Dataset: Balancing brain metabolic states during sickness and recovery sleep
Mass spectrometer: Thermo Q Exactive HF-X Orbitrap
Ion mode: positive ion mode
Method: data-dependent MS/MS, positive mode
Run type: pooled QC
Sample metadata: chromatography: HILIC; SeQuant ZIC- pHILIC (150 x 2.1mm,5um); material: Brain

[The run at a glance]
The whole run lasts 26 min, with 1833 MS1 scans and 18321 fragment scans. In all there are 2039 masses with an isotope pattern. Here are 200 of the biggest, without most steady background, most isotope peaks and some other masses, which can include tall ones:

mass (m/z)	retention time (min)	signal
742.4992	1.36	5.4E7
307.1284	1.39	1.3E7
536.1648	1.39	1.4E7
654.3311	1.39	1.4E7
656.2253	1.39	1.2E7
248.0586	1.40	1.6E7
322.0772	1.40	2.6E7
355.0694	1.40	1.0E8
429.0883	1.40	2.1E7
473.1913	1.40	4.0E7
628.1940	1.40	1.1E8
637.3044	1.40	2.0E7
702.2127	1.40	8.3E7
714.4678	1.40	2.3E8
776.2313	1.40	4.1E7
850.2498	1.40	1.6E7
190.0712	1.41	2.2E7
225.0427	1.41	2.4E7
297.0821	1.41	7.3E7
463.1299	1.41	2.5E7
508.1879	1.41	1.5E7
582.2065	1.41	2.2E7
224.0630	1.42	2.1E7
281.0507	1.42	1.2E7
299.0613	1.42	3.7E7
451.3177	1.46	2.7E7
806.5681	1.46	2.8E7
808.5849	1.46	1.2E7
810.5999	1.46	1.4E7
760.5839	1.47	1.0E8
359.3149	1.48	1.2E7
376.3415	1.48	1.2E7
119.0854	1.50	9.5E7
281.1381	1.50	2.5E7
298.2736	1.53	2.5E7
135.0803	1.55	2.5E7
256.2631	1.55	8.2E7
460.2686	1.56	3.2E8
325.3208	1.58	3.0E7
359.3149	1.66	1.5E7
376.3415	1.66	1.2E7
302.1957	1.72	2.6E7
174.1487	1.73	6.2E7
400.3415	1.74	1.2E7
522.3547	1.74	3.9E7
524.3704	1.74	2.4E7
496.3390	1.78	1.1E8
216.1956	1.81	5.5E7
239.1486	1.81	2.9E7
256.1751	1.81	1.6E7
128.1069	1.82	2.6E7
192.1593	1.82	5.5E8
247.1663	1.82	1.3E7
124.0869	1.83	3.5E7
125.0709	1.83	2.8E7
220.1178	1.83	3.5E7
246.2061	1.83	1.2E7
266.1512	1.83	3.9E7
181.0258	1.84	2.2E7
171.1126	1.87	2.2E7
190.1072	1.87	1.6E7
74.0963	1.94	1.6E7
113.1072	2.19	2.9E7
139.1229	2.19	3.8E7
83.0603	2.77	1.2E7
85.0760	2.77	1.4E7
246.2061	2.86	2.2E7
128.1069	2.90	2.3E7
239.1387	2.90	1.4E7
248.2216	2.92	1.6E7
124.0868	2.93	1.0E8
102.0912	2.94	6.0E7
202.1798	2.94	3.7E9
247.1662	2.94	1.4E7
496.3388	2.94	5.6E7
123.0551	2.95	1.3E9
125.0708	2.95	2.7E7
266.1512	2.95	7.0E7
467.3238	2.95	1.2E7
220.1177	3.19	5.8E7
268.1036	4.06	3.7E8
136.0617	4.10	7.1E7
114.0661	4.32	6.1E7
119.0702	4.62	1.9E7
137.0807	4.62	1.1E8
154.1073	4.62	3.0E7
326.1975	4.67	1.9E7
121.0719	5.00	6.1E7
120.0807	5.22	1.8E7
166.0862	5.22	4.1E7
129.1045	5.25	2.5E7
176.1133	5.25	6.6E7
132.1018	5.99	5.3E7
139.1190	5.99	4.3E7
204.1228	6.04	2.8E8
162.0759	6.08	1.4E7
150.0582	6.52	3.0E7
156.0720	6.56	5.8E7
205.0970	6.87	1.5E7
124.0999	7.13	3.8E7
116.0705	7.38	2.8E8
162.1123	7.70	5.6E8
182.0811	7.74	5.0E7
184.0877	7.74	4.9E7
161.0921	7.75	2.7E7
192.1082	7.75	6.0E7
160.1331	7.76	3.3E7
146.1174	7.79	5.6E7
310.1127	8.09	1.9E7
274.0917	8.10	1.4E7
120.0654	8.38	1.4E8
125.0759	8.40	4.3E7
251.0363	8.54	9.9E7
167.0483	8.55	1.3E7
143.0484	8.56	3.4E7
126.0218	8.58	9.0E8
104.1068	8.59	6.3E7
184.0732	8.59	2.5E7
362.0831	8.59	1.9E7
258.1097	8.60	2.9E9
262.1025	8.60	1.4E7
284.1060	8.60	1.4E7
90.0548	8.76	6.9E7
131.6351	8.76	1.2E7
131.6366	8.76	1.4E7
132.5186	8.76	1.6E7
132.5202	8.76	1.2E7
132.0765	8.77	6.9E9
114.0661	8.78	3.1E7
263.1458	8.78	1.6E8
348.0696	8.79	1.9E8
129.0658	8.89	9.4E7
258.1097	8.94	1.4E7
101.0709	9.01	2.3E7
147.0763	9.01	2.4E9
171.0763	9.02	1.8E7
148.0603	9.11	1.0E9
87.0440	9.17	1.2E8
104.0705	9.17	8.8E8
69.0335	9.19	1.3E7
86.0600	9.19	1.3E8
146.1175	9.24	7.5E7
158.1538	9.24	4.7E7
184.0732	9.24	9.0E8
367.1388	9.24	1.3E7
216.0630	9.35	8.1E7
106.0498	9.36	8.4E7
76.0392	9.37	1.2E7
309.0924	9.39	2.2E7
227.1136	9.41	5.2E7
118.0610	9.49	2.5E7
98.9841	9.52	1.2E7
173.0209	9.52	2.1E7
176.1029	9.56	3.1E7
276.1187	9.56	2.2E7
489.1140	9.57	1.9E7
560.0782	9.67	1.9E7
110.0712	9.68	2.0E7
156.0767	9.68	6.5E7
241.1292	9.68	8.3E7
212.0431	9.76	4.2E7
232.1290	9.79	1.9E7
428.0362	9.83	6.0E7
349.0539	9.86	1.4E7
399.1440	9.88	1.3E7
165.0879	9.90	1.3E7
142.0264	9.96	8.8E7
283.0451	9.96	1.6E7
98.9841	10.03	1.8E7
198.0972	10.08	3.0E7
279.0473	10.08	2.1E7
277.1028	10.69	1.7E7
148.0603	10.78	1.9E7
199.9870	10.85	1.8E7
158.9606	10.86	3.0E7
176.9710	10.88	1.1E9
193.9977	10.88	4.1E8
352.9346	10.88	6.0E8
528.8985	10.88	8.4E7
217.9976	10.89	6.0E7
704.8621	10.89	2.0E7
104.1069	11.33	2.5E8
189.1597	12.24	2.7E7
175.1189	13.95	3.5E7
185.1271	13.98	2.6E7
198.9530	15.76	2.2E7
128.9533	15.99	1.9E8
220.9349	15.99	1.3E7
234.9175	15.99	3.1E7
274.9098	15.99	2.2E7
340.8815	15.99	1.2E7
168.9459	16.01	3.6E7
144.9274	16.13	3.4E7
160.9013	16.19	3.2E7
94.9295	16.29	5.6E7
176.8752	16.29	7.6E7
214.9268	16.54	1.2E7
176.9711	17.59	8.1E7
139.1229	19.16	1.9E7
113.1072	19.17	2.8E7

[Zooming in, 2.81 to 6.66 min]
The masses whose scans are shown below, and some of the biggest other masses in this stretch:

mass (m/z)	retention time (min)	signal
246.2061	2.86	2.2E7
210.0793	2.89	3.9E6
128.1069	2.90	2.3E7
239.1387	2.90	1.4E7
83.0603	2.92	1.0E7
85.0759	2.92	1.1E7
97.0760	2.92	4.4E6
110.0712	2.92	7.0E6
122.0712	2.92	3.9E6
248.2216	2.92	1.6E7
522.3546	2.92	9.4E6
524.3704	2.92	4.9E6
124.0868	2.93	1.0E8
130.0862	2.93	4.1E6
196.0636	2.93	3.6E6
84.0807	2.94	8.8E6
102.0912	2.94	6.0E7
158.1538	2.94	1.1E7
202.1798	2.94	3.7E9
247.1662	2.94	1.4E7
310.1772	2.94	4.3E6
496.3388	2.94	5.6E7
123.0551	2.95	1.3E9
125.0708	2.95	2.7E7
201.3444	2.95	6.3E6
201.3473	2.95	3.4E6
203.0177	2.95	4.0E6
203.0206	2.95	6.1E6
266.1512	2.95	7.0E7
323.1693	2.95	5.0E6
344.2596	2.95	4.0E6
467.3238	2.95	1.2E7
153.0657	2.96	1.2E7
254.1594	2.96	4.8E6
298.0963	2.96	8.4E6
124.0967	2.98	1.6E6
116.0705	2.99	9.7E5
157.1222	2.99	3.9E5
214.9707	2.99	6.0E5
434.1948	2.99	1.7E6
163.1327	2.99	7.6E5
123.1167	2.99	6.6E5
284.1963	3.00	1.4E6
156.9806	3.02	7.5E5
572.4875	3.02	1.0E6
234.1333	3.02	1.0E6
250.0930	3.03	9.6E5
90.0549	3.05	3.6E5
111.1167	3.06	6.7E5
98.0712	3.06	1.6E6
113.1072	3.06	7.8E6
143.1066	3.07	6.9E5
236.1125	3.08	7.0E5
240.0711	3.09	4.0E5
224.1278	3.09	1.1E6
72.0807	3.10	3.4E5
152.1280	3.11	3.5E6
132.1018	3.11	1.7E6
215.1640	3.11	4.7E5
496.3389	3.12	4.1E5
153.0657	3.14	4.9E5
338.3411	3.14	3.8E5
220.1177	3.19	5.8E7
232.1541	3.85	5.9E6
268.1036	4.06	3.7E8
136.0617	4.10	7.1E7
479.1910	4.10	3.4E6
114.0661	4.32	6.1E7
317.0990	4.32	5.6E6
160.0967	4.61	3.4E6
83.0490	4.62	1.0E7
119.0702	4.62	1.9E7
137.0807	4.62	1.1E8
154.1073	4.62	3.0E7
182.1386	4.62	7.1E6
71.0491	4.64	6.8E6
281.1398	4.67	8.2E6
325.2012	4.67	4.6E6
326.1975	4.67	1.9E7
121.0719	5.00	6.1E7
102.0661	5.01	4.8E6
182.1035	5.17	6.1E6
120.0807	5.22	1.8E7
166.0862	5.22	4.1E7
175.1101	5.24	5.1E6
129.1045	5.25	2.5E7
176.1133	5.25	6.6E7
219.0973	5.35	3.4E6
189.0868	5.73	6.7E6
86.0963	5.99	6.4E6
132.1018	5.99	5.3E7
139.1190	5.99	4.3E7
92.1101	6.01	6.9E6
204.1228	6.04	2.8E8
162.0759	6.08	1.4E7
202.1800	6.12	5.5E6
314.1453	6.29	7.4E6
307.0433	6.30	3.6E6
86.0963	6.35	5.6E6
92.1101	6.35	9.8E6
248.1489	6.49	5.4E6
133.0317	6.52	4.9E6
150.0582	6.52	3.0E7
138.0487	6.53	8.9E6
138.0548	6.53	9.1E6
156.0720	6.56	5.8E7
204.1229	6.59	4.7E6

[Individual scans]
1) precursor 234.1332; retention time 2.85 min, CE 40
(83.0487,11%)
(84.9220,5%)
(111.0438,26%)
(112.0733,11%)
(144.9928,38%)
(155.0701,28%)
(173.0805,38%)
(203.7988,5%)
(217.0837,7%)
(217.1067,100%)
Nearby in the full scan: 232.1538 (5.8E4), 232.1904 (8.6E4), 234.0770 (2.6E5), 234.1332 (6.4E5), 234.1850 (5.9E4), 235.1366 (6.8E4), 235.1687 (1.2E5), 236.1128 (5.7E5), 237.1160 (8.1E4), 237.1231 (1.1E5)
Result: [M+NH4]+ of C10H16O5; probably Lactone G (AA-DEG), O=C1CCCCC(=O)OCCOCCO1 or a near isomer. Confidence 0.80.
Peak formulas, by exact mass:
- 83.0487: C5H7O+
- 111.0438: C6H7O2+
- 155.0701: C8H11O3+
- 173.0805: C8H13O4+ (loss of C2H7NO)
- 217.1067: C10H17O5+ (loss of NH3)
Structure candidates for C10H16O5 [M+NH4]+, most likely first:
- 41% Lactone G (AA-DEG), O=C1CCCCC(=O)OCCOCCO1
- 59% none of these

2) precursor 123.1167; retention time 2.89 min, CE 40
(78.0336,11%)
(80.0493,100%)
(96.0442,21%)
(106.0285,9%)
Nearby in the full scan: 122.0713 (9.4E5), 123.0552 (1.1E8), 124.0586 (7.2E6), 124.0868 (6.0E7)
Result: Composition C9H15+; not identified further. Possibly formed in the source. The spectrum may be mixed.

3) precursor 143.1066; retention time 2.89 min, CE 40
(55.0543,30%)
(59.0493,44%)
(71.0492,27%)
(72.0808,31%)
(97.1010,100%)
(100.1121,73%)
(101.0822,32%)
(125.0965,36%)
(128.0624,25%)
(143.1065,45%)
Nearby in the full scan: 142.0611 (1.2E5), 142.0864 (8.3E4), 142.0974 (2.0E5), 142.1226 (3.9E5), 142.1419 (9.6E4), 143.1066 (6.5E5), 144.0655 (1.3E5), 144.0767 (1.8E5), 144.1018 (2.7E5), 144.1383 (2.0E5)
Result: Tentatively the lipid FA 8:1 (C8H14O2, [M+H]+). Confidence 0.52.
Peak formulas, by exact mass:
- 55.0543: C4H7+ (loss of C4H8O2)
- 59.0493: C3H7O+ (loss of C5H8O)
- 71.0492: C4H7O+ (loss of C4H8O)
- 97.1010: C7H13+ (loss of CH2O2)
- 125.0965: C8H13O+ (loss of H2O)
- 143.1065: precursor

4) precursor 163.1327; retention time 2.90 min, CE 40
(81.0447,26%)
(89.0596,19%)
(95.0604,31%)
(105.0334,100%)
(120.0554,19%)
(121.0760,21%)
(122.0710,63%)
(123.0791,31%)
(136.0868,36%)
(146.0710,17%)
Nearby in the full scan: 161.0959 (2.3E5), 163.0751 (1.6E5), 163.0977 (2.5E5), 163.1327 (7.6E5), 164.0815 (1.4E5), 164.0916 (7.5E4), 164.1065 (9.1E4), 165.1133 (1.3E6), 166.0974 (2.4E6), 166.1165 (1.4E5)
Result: Best ion formula, uncertain: C8H19O3+. Some main peaks are unassigned, so the spectrum may be mixed.

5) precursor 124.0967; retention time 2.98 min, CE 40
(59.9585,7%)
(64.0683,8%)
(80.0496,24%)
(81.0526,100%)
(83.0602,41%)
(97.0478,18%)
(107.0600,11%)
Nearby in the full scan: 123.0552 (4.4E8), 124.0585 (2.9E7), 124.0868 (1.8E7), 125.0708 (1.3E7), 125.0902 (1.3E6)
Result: Unassigned. The spectrum may be mixed.

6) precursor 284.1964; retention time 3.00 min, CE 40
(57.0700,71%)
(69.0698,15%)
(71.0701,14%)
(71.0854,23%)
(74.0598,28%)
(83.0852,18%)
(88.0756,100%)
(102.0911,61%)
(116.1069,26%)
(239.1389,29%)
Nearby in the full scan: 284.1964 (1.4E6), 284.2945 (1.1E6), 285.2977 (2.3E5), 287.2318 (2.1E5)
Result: Best ion formula, uncertain: C14H26N3O3+. The call may need more than this one scan. Confidence 0.80.
Peak formulas, by exact mass:
- 57.0700: C4H9+
- 69.0698: C5H9+
- 71.0854: C5H11+
- 74.0598: C3H8NO+
- 83.0852: C6H11+
- 88.0756: C4H10NO+
- 102.0911: C5H12NO+
- 116.1069: C6H14NO+
- 239.1389: C12H19N2O3+ (loss of C2H7N)

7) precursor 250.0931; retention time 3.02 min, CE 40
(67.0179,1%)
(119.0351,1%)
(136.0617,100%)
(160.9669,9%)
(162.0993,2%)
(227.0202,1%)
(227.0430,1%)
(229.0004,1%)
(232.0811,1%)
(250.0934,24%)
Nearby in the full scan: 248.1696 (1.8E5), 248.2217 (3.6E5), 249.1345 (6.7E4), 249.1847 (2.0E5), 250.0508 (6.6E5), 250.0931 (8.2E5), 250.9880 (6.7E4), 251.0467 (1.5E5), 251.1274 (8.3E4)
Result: Likely formula C10H11N5O3 ([M+H]+, ion C10H12N5O3+). Confidence 0.84.
Peak formulas, by exact mass:
- 136.0617: C5H6N5+
- 250.0934: precursor
Structure candidates for C10H11N5O3 [M+H]+, most likely first:
- 10% Nc1ncnc2c1ncn2C1OC(CO)C=C1O
- 6% Nc1ncnc2c1ncn2C1C=C(O)C(CO)O1 (in silico)
- 3% Nc1ncnc2c1ncn2C1OC(CO)C2OC21
- 81% none of these

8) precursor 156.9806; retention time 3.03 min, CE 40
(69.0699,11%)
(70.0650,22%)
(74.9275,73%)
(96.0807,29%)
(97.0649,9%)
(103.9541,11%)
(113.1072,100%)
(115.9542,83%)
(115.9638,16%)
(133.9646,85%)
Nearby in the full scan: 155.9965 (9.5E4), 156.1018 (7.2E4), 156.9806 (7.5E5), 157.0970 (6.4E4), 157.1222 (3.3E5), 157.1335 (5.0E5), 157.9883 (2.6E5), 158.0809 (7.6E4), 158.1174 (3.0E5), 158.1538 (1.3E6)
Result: No annotation. The spectrum may be mixed.

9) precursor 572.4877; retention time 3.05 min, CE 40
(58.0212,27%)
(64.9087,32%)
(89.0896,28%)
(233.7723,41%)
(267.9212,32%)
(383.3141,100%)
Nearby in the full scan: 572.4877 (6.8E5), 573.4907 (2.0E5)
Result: Level 3: TG 30:0 | C33H62O6 | [M+NH4]+.
Peak formulas, by exact mass:
- 383.3141: C23H43O4+

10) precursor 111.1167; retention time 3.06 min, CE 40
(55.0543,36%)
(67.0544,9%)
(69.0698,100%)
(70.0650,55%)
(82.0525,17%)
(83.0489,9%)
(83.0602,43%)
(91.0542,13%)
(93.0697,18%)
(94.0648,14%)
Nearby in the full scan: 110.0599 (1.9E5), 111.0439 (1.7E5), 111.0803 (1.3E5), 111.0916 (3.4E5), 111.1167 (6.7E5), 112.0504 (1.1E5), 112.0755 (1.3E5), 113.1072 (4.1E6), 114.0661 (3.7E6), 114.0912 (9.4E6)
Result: Mass differences fit C3H6 to 69.0698, C4H8 to 55.0543. By mass alone: 69.0698 C5H9+, 67.0544 C5H7+, 55.0543 C4H7+. The spectrum may be mixed.

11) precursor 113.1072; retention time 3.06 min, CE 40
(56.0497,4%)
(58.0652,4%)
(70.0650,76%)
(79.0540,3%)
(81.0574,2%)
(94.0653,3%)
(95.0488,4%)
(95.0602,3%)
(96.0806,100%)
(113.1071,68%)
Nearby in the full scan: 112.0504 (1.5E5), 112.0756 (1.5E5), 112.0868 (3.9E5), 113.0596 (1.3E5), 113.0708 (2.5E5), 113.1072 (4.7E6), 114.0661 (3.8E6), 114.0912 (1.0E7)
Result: Composition C6H13N2+; not identified further. Confidence 1.00.
Peak formulas, by exact mass:
- 70.0650: C4H8N+ (loss of C2H5N)
- 96.0806: C6H10N+ (loss of NH3)
- 113.1071: precursor

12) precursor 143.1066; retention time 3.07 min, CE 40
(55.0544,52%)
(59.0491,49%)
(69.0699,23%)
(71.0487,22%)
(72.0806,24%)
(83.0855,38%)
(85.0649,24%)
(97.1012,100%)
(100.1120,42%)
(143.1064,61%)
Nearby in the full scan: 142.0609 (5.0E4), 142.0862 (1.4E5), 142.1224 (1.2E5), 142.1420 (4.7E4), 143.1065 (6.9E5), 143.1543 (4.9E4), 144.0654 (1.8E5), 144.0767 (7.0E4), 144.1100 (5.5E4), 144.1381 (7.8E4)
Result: Composition C8H15O2+; not identified further. Confidence 1.00.
Peak formulas, by exact mass:
- 55.0544: C4H7+ (loss of C4H8O2)
- 59.0491: C3H7O+ (loss of C5H8O)
- 69.0699: C5H9+ (loss of C3H6O2)
- 71.0487: C4H7O+ (loss of C4H8O)
- 83.0855: C6H11+ (loss of C2H4O2)
- 85.0649: C5H9O+ (loss of C3H6O)
- 97.1012: C7H13+ (loss of CH2O2)
- 143.1064: precursor

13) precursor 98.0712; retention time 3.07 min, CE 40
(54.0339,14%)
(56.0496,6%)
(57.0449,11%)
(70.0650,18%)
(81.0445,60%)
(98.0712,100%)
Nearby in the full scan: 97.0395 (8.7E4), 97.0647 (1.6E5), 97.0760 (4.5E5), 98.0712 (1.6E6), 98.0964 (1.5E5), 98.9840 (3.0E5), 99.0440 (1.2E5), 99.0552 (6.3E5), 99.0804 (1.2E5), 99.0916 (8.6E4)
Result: Likely formula C4H7N3 ([M+H]+, ion C4H8N3+). Confidence 0.97.
Peak formulas, by exact mass:
- 54.0339: C3H4N+ (loss of CH4N2)
- 56.0496: C3H6N+ (loss of CH2N2)
- 57.0449: C2H5N2+ (loss of C2H3N)
- 81.0445: C4H5N2+ (loss of NH3)
- 98.0712: precursor

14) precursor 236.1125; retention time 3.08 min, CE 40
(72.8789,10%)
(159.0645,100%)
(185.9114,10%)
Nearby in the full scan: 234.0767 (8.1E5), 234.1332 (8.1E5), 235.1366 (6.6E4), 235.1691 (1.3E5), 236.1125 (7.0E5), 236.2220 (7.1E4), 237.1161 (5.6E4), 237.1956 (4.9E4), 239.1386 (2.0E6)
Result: Tentatively triacetin, CC(=O)OCC(COC(C)=O)OC(C)=O or a related isomer (C9H14O6, [M+NH4]+). Confidence 0.52.
Peak formulas, by exact mass:
- 159.0645: C7H11O4+ (loss of C2H7NO2)
Structure candidates for C9H14O6 [M+NH4]+, most likely first:
- 41% triacetin, CC(=O)OCC(COC(C)=O)OC(C)=O
- 59% none of these

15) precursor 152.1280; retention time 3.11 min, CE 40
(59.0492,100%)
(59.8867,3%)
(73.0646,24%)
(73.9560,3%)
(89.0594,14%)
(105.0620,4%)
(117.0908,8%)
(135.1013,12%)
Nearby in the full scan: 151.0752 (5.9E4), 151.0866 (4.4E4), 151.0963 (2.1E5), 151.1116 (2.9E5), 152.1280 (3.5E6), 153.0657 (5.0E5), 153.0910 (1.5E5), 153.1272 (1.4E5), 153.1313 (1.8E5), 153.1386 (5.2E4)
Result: Likely formula C6H14O3 ([M+NH4]+, ion C6H18NO3+). Confidence 0.98. Class: Organooxygen compounds.
Peak formulas, by exact mass:
- 59.0492: C3H7O+
- 73.0646: C4H9O+
- 89.0594: C4H9O2+
- 117.0908: C6H13O2+ (loss of H2O + NH3)
- 135.1013: C6H15O3+ (loss of NH3)

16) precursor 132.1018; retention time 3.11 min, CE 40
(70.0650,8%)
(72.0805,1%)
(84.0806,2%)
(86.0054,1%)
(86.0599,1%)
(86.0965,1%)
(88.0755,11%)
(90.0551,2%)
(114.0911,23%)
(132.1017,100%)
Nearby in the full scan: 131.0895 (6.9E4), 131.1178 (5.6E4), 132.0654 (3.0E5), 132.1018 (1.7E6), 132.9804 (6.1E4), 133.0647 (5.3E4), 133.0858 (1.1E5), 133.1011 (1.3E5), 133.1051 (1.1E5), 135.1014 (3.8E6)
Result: Formula C6H13NO2, ion [M+H]+. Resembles 4-(2-Hydroxyethyl)morpholine (C1CN(CCO)CCO1) but not peak for peak; possibly an isomer.
Peak formulas, by exact mass:
- 70.0650: C4H8N+ (loss of C2H6O2)
- 84.0806: C5H10N+ (loss of CH4O2)
- 86.0965: C5H12N+ (loss of CH2O2)
- 88.0755: C4H10NO+ (loss of C2H4O)
- 114.0911: C6H12NO+ (loss of H2O)
- 132.1017: precursor

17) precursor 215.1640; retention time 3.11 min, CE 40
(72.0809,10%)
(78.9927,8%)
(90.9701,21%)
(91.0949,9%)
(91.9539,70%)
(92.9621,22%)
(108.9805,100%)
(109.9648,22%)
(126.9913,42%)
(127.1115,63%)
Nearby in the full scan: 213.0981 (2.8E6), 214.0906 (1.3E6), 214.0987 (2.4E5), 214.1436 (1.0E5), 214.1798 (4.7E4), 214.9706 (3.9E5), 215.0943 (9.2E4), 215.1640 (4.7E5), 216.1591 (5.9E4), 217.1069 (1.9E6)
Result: Best ion formula, uncertain: C12H23O3+. Some main peaks are unassigned, so the spectrum may be mixed. The spectrum may be mixed.

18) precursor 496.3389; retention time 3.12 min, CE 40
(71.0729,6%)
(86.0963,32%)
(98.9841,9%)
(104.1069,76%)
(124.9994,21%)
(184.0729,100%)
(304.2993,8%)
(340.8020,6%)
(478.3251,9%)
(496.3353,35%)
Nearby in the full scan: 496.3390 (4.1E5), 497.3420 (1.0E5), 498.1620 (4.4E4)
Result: lysophosphatidylcholine; LPC 16:0; C24H50NO7P; [M+H]+. The spectrum gives chain length, not branching or attachment site.
Peak formulas, by exact mass:
- 86.0963: C5H12N+
- 98.9841: H4O4P+
- 104.1069: C5H14NO+
- 124.9994: C2H6O4P+
- 184.0729: C5H15NO4P+
- 304.2993: C21H38N+
- 496.3353: precursor

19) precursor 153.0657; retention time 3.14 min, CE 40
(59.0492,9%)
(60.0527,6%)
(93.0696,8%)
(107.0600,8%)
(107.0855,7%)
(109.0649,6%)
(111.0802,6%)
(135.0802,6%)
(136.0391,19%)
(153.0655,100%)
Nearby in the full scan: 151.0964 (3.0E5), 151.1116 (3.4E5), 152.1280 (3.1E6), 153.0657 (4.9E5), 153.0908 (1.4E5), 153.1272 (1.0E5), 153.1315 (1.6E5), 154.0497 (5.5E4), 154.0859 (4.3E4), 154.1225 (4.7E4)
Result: Composition C7H9N2O2+; not identified further. Confidence 0.99.
Peak formulas, by exact mass:
- 59.0492: C3H7O+ (loss of C4H2N2O)
- 107.0600: C6H7N2+ (loss of CH2O2)
- 136.0391: C7H6NO2+ (loss of NH3)
- 153.0655: precursor
Structure candidates for C7H8N2O2 [M+H]+, most likely first:
- 26% N1-Methyl-4-pyridone-3-carboxamide, Cn1ccc(=O)c(C(N)=O)c1
- 74% none of these

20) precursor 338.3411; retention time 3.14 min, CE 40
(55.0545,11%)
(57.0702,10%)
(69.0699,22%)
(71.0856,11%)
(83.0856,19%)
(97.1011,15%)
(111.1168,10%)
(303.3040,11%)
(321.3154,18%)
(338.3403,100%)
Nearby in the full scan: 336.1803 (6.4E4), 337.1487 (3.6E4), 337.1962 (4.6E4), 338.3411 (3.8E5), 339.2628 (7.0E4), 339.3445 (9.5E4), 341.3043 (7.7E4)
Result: [M+H]+ of FA 22:1 amide, C22H43NO. Confidence 0.93.
Peak formulas, by exact mass:
- 55.0545: C4H7+
- 57.0702: C4H9+
- 69.0699: C5H9+
- 71.0856: C5H11+
- 83.0856: C6H11+
- 97.1011: C7H13+
- 111.1168: C8H15+
- 303.3040: C22H39+ (loss of H2O + NH3)
- 321.3154: C22H41O+ (loss of NH3)
- 338.3403: precursor

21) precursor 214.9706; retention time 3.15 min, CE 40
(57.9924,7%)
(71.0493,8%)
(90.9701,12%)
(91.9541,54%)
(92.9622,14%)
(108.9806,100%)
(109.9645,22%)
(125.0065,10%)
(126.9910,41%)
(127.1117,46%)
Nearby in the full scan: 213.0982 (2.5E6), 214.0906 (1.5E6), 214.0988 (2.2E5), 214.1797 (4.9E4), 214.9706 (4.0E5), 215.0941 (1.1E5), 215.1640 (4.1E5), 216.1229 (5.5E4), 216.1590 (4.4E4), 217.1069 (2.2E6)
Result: Likely inorganic or metal-containing ion. Confidence 0.80. The spectrum may be mixed.

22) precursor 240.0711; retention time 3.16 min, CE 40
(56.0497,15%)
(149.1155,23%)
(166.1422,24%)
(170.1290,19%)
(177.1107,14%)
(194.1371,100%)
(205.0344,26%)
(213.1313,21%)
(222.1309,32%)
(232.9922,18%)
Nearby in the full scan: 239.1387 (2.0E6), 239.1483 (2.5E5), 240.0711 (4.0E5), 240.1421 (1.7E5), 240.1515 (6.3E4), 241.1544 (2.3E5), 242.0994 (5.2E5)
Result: Mass differences fit H2O + NH3 to 205.0344.

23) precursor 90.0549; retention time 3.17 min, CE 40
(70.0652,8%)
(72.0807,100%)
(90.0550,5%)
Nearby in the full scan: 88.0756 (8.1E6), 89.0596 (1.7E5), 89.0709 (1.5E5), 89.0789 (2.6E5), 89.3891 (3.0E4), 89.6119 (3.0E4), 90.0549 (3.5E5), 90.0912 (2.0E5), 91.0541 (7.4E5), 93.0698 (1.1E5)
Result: Composition C3H8NO2+; not identified further. Some main peaks are unassigned, so the spectrum may be mixed.

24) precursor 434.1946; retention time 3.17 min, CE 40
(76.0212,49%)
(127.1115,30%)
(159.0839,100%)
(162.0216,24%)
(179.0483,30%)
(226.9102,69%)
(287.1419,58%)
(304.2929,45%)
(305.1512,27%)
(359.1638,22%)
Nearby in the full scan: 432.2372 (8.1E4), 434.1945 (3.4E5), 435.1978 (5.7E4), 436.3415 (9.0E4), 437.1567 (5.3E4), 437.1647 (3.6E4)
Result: Likely formula C18H31N3O7S ([M+H]+, ion C18H32N3O7S+). Confidence 0.92. Class: Carboxylic acids and derivatives.
Peak formulas, by exact mass:
- 76.0212: C2H6NS+
- 127.1115: C8H15O+
- 159.0839: C8H15OS+
- 162.0216: C5H8NO3S+
- 287.1419: C13H23N2O3S+
- 359.1638: C16H27N2O5S+ (loss of C2H5NO2)
Structure candidates for C18H31N3O7S [M+H]+, most likely first:
- 21% CCCCCC(=O)CCSCC(NC(=O)CCC(N)C(=O)O)C(=O)NCC(=O)O (in silico)
- 79% none of these

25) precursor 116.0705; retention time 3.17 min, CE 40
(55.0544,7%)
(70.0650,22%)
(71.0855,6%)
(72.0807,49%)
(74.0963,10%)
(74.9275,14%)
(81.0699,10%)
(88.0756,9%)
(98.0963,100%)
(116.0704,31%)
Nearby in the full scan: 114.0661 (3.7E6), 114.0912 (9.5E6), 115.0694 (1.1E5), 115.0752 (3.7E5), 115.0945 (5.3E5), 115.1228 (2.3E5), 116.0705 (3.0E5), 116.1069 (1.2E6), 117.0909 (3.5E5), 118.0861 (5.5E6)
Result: Composition C5H10NO2+; not identified further. Possibly formed in the source. The spectrum may be mixed.

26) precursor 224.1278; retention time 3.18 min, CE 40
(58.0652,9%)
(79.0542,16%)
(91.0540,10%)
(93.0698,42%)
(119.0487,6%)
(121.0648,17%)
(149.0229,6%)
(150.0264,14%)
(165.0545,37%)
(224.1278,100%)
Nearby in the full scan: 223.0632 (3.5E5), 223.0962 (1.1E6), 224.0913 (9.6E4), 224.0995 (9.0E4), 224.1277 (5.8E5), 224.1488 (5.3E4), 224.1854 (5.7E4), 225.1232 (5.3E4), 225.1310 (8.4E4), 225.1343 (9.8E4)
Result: Composition C12H18NO3+; not identified further. Confidence 1.00.
Peak formulas, by exact mass:
- 58.0652: C3H8N+
- 79.0542: C6H7+
- 91.0540: C7H7+
- 93.0698: C7H9+
- 119.0487: C8H7O+
- 121.0648: C8H9O+
- 165.0545: C9H9O3+ (loss of C3H9N)
- 224.1278: precursor
Structure candidates for C12H18NO3 [M]+, most likely first:
- 10% tyrosine betaine, C[N+](C)(C)C(Cc1ccc(O)cc1)C(=O)O
- 5% C[N+](C)(C)CC(OC(=O)O)c1ccccc1 (in silico)
- 85% none of these

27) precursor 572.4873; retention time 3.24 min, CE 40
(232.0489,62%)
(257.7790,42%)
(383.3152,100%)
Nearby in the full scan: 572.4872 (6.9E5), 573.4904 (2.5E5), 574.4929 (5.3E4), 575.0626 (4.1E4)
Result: Best ion formula, uncertain: C33H66NO6+.

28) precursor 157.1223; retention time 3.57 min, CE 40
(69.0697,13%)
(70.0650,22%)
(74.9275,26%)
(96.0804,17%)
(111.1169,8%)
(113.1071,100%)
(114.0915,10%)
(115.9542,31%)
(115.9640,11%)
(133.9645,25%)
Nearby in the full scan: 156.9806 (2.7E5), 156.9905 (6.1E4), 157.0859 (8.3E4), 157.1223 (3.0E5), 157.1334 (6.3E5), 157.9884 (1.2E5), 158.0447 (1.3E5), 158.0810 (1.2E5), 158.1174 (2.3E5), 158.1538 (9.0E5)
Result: By mass alone: 114.0915 C6H12NO+, 113.1071 C6H13N2+, 111.1169 C8H15+, 96.0804 C6H10N+, 69.0697 C5H9+. The spectrum may be mixed.

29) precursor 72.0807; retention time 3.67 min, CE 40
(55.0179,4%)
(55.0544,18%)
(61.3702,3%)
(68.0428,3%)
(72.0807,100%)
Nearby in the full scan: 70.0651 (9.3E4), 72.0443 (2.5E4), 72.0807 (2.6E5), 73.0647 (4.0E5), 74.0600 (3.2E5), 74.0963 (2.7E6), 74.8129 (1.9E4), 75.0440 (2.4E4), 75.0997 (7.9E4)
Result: Composition C4H10N+; not identified further. Confidence 1.00.
Peak formulas, by exact mass:
- 55.0544: C4H7+ (loss of NH3)
- 72.0807: precursor

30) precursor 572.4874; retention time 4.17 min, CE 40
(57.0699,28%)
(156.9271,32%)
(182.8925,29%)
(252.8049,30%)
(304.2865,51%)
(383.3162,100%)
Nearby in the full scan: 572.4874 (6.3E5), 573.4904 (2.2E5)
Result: triacylglycerol; TG 30:0; C33H62O6; [M+NH4]+. Only the total of carbons and double bonds is known.
Peak formulas, by exact mass:
- 57.0699: C4H9+
- 383.3162: C23H43O4+

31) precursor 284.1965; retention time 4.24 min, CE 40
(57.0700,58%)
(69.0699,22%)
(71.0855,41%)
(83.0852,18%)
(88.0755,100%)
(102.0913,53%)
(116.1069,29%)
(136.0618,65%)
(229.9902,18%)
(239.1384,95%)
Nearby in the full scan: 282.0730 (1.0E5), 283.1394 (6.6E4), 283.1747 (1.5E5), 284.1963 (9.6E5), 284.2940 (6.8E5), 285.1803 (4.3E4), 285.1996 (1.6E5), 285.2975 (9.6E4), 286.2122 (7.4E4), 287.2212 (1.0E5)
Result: Best ion formula, uncertain: C14H26N3O3+. The call may need more than this one scan. Confidence 0.80.
Peak formulas, by exact mass:
- 57.0700: C4H9+
- 69.0699: C5H9+
- 71.0855: C5H11+
- 83.0852: C6H11+
- 88.0755: C4H10NO+
- 102.0913: C5H12NO+
- 116.1069: C6H14NO+
- 239.1384: C12H19N2O3+ (loss of C2H7N)

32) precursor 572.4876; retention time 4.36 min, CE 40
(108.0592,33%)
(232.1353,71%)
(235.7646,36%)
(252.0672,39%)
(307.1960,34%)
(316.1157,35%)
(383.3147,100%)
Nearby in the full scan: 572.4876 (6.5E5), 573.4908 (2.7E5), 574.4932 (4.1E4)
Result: [M+NH4]+ of TG 30:0, C33H62O6 (rule-based lipid annotation).
Peak formulas, by exact mass:
- 383.3147: C23H43O4+

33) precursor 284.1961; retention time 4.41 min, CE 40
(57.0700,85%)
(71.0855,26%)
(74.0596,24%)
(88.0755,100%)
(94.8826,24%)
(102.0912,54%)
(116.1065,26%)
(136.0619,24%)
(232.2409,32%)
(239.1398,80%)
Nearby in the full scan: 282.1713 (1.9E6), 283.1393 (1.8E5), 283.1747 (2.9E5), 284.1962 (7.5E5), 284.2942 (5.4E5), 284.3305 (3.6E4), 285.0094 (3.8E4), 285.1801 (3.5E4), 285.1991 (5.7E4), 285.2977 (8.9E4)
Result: Best ion formula, uncertain: C14H26N3O3+. The call may need more than this one scan. Confidence 0.74.
Peak formulas, by exact mass:
- 57.0700: C4H9+
- 71.0855: C5H11+
- 74.0596: C3H8NO+
- 88.0755: C4H10NO+
- 102.0912: C5H12NO+
- 116.1065: C6H14NO+

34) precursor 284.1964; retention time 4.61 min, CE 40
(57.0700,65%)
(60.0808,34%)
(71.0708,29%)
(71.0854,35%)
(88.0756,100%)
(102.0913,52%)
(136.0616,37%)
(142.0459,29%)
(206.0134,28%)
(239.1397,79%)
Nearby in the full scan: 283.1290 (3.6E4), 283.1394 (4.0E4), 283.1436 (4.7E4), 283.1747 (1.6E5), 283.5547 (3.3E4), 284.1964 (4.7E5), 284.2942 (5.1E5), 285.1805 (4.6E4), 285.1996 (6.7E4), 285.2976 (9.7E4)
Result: By mass alone: 102.0913 C5H12NO+, 88.0756 C4H10NO+, 71.0854 C5H11+, 60.0808 C3H10N+, 57.0700 C4H9+. The spectrum may be mixed.

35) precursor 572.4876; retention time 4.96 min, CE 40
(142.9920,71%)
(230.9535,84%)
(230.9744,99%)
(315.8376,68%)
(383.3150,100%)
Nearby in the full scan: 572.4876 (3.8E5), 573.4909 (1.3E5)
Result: triacylglycerol; TG 30:0; C33H62O6; [M+NH4]+. Only the total of carbons and double bonds is known.
Peak formulas, by exact mass:
- 383.3150: C23H43O4+

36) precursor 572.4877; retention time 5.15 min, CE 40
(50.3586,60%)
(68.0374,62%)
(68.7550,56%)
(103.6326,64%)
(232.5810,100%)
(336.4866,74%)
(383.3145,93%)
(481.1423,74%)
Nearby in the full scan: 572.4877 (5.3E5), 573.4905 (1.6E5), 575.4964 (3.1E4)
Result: Best ion formula, uncertain: C33H66NO6+. Some main peaks are unassigned, so the spectrum may be mixed.

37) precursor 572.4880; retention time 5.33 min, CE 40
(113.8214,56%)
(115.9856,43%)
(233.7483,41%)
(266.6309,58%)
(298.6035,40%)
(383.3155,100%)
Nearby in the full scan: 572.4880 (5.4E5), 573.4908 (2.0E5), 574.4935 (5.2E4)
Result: Best ion formula, uncertain: C33H66NO6+.

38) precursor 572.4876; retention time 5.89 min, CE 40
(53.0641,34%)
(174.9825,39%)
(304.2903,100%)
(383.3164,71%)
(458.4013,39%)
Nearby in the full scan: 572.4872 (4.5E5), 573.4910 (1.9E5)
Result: Lipid: TG 30:0 (C33H62O6, [M+NH4]+). Sum composition; the individual chains are not resolved.
Peak formulas, by exact mass:
- 383.3164: C23H43O4+

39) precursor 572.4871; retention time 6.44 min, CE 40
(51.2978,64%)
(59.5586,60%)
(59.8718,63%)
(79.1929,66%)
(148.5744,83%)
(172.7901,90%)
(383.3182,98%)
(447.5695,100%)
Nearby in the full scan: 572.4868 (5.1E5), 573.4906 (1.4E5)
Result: Composition C33H66NO6+; not identified further. A better scan would help confirm this. Some main peaks are unassigned, so the spectrum may be mixed.

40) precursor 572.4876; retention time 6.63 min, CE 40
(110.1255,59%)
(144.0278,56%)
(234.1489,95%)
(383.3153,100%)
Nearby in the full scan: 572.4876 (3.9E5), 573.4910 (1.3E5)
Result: Composition C33H66NO6+; not identified further. Confidence 0.92. Class: Glycerolipids.
Peak formulas, by exact mass:
- 234.1489: C14H20NO2+
- 383.3153: C23H43O4+

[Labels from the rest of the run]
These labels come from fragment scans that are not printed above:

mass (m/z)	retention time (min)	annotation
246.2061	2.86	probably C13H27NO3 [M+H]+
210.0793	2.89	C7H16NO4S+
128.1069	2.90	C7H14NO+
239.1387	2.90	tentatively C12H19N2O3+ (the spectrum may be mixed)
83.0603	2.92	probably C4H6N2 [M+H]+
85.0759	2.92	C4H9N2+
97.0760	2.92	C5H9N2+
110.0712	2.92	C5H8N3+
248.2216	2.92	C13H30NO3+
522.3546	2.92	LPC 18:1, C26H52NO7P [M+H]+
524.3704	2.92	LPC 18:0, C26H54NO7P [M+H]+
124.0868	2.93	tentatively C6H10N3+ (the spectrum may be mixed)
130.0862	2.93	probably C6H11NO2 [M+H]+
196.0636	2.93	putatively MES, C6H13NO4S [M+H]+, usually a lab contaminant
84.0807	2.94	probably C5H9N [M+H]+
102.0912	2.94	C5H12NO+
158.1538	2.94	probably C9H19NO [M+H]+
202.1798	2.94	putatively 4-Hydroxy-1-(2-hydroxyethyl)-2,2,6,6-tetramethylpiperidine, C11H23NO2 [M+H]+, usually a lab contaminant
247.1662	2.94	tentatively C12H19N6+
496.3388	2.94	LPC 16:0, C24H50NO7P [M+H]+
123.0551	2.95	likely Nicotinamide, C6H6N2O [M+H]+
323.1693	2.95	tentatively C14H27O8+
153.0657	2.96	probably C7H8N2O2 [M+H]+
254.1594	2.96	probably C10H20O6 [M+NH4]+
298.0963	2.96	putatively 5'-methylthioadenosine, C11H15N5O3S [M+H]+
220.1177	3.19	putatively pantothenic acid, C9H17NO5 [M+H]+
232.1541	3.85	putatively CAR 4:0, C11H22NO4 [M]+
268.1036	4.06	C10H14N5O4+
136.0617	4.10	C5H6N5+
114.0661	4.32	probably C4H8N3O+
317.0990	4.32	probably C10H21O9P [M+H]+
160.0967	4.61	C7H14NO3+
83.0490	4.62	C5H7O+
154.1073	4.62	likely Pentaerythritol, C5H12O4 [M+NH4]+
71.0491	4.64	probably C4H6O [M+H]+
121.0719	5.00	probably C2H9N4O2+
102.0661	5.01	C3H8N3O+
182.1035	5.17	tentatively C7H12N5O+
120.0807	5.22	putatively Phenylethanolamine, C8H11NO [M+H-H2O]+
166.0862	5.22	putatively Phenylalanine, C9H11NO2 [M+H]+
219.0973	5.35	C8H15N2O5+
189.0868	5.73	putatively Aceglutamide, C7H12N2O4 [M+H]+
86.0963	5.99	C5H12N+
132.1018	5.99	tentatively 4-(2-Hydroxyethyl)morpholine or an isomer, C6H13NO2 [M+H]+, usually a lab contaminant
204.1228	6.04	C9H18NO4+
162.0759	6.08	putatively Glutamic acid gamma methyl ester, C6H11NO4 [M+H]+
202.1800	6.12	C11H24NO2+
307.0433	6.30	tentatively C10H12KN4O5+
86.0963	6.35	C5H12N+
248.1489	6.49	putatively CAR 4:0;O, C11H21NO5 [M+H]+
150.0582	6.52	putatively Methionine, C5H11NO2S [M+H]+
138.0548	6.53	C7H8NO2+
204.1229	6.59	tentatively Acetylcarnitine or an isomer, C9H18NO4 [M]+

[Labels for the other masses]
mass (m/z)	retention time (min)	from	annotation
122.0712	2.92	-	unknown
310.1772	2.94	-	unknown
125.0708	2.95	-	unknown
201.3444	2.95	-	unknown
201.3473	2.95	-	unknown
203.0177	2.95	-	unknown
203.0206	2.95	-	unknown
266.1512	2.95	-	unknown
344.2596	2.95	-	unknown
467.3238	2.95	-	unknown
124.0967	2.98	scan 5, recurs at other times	unknown (perhaps background, or a peak's tail)
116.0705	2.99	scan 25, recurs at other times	probably C5H10NO2+ (the spectrum may be mixed) (perhaps background, or a peak's tail)
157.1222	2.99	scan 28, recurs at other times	unknown (perhaps background, or a peak's tail)
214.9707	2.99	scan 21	probably an inorganic or metal-containing ion
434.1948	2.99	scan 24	probably C18H31N3O7S [M+H]+
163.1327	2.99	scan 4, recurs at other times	tentatively C8H19O3+ (the spectrum may be mixed) (perhaps background, or a peak's tail)
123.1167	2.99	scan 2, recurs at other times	probably C9H15+ (the spectrum may be mixed) (perhaps background, or a peak's tail)
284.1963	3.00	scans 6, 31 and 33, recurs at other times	tentatively C14H26N3O3+ (perhaps background, or a peak's tail)
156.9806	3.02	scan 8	unknown
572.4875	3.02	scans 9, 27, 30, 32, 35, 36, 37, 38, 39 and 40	TG 30:0, C33H62O6 [M+NH4]+
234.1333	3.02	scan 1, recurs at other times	likely Lactone G (AA-DEG) or an isomer, C10H16O5 [M+NH4]+, usually a lab contaminant (perhaps background, or a peak's tail)
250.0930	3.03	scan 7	probably C10H11N5O3 [M+H]+
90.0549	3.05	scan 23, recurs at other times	probably C3H8NO2+ (the spectrum may be mixed) (perhaps background, or a peak's tail)
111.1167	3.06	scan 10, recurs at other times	unknown (perhaps background, or a peak's tail)
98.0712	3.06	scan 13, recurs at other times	probably C4H7N3 [M+H]+ (perhaps background, or a peak's tail)
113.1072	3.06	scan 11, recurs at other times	C6H13N2+ (perhaps background, or a peak's tail)
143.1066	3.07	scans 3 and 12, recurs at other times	tentatively FA 8:1, C8H14O2 [M+H]+ (perhaps background, or a peak's tail)
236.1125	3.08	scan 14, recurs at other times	tentatively triacetin or an isomer, C9H14O6 [M+NH4]+ (perhaps background, or a peak's tail)
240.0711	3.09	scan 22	unknown
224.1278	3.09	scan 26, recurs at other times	C12H18NO3+ (perhaps background, or a peak's tail)
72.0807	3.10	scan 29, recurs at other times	C4H10N+ (perhaps background, or a peak's tail)
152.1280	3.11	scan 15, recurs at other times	probably C6H14O3 [M+NH4]+ (perhaps background, or a peak's tail)
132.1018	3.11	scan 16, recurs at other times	tentatively 4-(2-Hydroxyethyl)morpholine or an isomer, C6H13NO2 [M+H]+, usually a lab contaminant (perhaps background, or a peak's tail)
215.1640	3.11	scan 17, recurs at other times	tentatively C12H23O3+ (the spectrum may be mixed) (perhaps background, or a peak's tail)
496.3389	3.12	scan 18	LPC 16:0, C24H50NO7P [M+H]+
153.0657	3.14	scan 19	C7H9N2O2+
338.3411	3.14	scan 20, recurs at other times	FA 22:1 amide, C22H43NO [M+H]+, usually a lab contaminant (perhaps background, or a peak's tail)
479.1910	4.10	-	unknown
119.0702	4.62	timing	probably [M+H-H2O]+ of the molecule that gives 154.1073 (likely Pentaerythritol)
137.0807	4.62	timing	probably [M+H]+ of the molecule that gives 154.1073 (likely Pentaerythritol)
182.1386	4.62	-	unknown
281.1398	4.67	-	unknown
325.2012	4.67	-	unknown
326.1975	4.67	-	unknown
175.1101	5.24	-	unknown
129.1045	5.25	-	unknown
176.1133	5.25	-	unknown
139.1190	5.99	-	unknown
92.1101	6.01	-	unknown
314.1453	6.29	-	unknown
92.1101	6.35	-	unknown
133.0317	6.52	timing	probably [M+H-NH3]+ of the molecule that gives 150.0582 (putatively Methionine)
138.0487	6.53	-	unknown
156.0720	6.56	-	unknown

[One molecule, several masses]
- At 4.62 min, 3 masses probably come from one molecule, likely Pentaerythritol (C5H12O4): 154.1073 [M+NH4]+, 137.0807 [M+H]+ and 119.0702 [M+H-H2O]+.
- At 6.52 min, 2 masses probably come from one molecule, putatively Methionine (C5H11NO2S): 150.0582 [M+H]+ and 133.0317 [M+H-NH3]+.